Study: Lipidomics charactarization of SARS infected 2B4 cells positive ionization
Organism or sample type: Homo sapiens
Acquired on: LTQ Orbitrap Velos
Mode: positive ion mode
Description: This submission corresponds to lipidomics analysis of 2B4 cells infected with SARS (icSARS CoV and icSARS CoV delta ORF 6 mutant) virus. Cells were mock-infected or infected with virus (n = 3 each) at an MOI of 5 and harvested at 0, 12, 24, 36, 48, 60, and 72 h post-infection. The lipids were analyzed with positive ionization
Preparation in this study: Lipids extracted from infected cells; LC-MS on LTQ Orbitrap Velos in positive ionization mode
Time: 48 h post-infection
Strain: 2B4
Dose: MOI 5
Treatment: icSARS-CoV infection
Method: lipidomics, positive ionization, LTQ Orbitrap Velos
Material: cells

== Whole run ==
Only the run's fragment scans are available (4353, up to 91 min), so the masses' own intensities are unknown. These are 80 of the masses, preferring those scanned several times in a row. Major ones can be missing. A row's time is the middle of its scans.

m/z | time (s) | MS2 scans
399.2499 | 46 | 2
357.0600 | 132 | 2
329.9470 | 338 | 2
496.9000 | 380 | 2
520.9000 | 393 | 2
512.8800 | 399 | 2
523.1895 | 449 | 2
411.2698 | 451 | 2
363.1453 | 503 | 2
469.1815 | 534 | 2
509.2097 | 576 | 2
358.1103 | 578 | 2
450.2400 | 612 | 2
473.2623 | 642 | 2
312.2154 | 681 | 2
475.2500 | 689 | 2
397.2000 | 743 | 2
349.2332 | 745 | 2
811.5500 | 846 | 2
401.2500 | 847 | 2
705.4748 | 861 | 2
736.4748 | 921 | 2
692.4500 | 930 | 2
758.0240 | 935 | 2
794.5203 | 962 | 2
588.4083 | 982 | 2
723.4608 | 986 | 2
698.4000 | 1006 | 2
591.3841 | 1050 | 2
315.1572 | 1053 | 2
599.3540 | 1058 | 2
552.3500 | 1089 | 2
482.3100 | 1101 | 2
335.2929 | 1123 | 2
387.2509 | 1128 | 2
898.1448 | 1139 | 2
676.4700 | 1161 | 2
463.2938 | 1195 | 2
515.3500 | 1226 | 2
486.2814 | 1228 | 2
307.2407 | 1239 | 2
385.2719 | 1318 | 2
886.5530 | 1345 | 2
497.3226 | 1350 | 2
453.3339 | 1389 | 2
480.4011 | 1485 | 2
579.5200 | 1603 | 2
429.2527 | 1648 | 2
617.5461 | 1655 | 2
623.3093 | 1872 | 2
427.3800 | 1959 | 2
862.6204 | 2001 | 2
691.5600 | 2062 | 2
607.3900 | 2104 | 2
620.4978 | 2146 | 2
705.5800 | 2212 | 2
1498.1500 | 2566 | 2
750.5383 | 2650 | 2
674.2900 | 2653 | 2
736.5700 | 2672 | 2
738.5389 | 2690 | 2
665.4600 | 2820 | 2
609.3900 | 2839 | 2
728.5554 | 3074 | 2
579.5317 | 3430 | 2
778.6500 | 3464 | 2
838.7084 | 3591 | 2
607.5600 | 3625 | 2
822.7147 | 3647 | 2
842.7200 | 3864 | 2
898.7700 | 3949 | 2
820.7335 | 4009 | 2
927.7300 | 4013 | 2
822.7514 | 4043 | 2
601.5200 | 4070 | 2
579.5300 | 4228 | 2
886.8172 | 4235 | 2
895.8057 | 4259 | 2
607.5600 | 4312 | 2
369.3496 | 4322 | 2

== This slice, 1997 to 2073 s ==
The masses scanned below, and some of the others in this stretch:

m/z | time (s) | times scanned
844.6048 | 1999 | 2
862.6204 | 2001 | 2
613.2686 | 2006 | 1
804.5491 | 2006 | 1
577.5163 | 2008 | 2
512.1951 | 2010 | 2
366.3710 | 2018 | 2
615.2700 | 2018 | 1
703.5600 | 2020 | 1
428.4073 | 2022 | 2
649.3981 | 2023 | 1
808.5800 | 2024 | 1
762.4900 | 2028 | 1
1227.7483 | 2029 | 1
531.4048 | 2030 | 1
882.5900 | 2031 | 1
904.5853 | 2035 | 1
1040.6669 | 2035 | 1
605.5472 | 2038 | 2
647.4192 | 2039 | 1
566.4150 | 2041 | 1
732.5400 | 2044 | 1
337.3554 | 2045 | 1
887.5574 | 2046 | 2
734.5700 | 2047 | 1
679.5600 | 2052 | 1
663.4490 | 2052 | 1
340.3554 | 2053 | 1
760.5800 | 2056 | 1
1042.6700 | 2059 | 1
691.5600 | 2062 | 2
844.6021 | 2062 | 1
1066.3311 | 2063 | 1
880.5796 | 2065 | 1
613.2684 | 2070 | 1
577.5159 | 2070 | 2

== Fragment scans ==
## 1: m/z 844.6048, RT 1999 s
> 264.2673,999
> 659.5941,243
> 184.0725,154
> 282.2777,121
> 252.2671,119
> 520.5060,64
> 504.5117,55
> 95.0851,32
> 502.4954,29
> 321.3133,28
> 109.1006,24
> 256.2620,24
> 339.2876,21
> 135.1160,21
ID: Best ion formula, uncertain: C46H87NO10P+. This scan alone may not settle the call. Estimated probability 0.70.
Peak formulas, by exact mass: 659.5941: C43H79O4+; 520.5060: C34H66NO2+; 504.5117: C34H66NO+; 282.2777: C18H36NO+; 264.2673: C18H34N+; 252.2671: C17H34N+; 184.0725: C5H15NO4P+

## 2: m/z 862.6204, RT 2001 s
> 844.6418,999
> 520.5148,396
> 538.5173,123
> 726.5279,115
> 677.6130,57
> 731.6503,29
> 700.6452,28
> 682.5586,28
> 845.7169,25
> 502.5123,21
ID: Best ion formula, uncertain: C46H88NO13+. This scan alone may not settle the call. Much of the strong signal is not assigned to this ion.

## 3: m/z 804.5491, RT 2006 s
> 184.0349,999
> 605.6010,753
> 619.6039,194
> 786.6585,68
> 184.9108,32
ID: Likely formula C46H78NO8P ([M+H]+, ion C46H79NO8P+). Estimated probability 0.76. Class: Glycerophospholipids.
Peak formulas, by exact mass: 619.6039: C44H77N+•; 605.6010: C44H77+; 184.0349: C8H8O5+•

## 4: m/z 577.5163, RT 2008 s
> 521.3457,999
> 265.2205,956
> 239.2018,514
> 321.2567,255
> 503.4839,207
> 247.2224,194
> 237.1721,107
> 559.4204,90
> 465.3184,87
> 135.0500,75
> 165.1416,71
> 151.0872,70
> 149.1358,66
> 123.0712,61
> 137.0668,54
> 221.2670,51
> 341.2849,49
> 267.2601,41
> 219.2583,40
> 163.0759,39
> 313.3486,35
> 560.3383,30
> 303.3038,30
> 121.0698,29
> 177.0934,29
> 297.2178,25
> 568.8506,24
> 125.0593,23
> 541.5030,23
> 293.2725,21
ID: Best ion formula, uncertain: C37H69O4+.

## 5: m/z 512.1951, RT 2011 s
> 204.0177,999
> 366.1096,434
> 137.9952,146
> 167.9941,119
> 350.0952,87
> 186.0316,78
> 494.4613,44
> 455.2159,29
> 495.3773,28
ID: The ion is C20H34NO14+. This scan alone may not settle the call. Much of the strong signal is not assigned to this ion.

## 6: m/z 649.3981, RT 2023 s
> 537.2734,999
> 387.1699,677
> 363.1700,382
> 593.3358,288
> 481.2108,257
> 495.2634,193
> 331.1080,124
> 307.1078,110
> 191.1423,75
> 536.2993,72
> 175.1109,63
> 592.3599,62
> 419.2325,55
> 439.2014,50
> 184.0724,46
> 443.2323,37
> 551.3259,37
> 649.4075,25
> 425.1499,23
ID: Mass differences fit C4H8 to 593.3358. Formula candidates: C40H58O5P+, score 0.24; C30H57N4O11+, score 0.14.

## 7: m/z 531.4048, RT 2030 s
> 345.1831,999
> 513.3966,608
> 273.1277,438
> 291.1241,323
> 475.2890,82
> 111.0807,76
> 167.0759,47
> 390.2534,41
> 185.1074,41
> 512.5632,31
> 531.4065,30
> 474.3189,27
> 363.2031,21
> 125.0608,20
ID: Mass differences fit H2O to 513.3966. Formula candidates: C32H56N2O2P+, score 0.19.

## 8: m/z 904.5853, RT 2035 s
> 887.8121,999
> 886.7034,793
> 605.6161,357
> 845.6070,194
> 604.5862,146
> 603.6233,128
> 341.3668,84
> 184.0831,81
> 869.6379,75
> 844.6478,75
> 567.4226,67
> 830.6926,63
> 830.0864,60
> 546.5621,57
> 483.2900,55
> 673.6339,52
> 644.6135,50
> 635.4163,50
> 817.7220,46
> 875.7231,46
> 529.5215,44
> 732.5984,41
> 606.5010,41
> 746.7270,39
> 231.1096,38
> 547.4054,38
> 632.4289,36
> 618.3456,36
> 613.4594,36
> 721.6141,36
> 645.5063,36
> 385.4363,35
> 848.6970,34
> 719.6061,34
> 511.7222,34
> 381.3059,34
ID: Best ion formula, uncertain: C47H87NO13P+. This scan alone may not settle the call. Much of the strong signal is not assigned to this ion.

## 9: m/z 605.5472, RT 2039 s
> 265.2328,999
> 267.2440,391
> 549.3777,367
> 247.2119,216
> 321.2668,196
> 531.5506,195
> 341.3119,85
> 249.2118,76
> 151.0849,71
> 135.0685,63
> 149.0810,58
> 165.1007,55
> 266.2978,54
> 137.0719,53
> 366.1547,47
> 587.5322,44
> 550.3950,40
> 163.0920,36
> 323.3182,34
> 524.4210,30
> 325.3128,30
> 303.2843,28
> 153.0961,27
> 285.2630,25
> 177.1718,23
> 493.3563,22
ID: The ion is C39H73O4+. This scan alone may not settle the call.

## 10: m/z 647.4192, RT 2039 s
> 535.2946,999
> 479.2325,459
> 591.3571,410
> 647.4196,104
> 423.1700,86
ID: Mass differences fit C4H8 to 591.3571. Formula candidates: C41H60O4P+, score 0.37; C30H63O14+, score 0.11.

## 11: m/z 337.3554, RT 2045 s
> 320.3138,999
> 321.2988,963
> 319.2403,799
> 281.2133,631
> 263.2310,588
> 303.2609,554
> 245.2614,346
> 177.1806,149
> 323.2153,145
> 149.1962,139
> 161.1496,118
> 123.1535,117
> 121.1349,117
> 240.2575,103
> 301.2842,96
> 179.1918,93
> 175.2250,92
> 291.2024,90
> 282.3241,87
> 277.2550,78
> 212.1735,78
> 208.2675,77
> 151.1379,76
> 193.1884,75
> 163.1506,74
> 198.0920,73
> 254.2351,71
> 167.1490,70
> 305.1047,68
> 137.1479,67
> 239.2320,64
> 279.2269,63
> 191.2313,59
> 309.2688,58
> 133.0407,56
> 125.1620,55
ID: Best ion formula, uncertain: C22H45N2+. This scan alone may not settle the call. Much of the strong signal is not assigned to this ion.

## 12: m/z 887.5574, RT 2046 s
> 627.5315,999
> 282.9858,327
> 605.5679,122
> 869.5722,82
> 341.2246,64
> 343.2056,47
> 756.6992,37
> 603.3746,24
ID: A weak lead: PI 38:4, C47H83O13P, [M+H]+. Estimated probability 0.68.
Peak formulas, by exact mass: 627.5315: C41H71O4+; 343.2056: C25H27O+; 341.2246: C26H29+

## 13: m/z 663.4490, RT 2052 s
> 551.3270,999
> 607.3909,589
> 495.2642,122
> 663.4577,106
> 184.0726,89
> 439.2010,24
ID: [M+H]+ of C42H63O4P; probably Tris(2,4-di-tert-butylphenyl)phosphate, CC(C)(C)c1ccc(OP(=O)(Oc2ccc(C(C)(C)C)cc2C(C)(C)C)Oc2ccc(C(C)(C)C)cc2C(C)(C)C)c(C(C)(C)C)c1 or a near isomer. Estimated probability 0.77.
Ranked candidates for C42H63O4P [M+H]+: Tris(2,4-di-tert-butylphenyl)phosphate, CC(C)(C)c1ccc(OP(=O)(Oc2ccc(C(C)(C)C)cc2C(C)(C)C)Oc2ccc(C(C)(C)C)cc2C(C)(C)C)c(C(C)(C)C)c1 38%; not listed 62%
Peak formulas, by exact mass: 663.4577: C42H64O4P+ precursor; 607.3909: C38H56O4P+ (loss of C4H8); 551.3270: C34H48O4P+; 495.2642: C30H40O4P+

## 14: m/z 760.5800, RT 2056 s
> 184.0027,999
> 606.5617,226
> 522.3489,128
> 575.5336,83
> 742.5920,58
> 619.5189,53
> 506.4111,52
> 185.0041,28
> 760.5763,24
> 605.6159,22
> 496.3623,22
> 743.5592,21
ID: Best ion formula, uncertain: C42H83NO8P+. This scan alone may not settle the call.

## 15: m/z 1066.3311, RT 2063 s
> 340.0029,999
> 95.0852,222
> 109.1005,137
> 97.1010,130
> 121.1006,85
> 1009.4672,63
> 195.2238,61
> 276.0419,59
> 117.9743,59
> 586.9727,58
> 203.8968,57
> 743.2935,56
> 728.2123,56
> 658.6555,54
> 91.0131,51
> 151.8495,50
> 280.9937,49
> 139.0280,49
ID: Fragments with one fitting formula: 121.1006 C9H13+, 109.1005 C8H13+, 97.1010 C7H13+, 95.0852 C7H11+.

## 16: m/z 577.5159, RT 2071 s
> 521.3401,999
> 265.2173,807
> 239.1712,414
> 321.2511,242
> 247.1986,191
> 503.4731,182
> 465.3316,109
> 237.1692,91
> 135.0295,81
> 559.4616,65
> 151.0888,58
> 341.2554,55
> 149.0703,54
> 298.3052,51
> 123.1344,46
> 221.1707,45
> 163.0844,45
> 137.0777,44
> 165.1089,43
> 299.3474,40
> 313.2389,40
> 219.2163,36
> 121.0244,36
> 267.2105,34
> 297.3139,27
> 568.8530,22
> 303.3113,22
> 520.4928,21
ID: Best ion formula, uncertain: C37H69O4+. This scan alone may not settle the call.

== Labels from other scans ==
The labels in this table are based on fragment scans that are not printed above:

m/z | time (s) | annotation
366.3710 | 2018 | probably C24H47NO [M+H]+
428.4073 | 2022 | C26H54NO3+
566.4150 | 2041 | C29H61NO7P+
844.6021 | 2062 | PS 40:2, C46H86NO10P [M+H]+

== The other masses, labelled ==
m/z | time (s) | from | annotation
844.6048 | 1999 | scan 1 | tentatively C46H87NO10P+
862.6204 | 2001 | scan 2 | tentatively C46H88NO13+ (the spectrum may be mixed)
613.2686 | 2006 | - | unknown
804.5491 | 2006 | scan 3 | probably C46H78NO8P [M+H]+
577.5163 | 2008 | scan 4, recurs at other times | tentatively C37H69O4+ (perhaps background, or a peak's tail)
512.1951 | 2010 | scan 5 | probably C20H34NO14+ (the spectrum may be mixed)
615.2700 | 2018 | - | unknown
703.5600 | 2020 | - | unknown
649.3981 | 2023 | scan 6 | unknown
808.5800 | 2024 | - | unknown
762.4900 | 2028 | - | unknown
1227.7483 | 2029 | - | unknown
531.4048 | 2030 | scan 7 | unknown
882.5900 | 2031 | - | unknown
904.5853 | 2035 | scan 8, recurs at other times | tentatively C47H87NO13P+ (the spectrum may be mixed) (perhaps background, or a peak's tail)
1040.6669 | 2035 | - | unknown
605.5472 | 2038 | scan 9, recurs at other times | probably C39H73O4+ (perhaps background, or a peak's tail)
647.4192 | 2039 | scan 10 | unknown
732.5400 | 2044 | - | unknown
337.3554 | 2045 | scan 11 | tentatively C22H45N2+ (the spectrum may be mixed)
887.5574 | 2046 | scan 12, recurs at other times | tentatively PI 38:4, C47H83O13P [M+H]+ (perhaps background, or a peak's tail)
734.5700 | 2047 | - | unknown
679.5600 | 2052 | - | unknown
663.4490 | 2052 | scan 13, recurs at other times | likely Tris(2,4-di-tert-butylphenyl)phosphate or an isomer, C42H63O4P [M+H]+, usually a lab contaminant (perhaps background, or a peak's tail)
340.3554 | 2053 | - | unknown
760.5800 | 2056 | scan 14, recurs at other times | tentatively C42H83NO8P+ (perhaps background, or a peak's tail)
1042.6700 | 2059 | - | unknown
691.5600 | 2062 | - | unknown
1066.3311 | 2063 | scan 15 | unknown
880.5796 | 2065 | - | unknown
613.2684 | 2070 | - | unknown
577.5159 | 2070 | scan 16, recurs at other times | tentatively C37H69O4+ (perhaps background, or a peak's tail)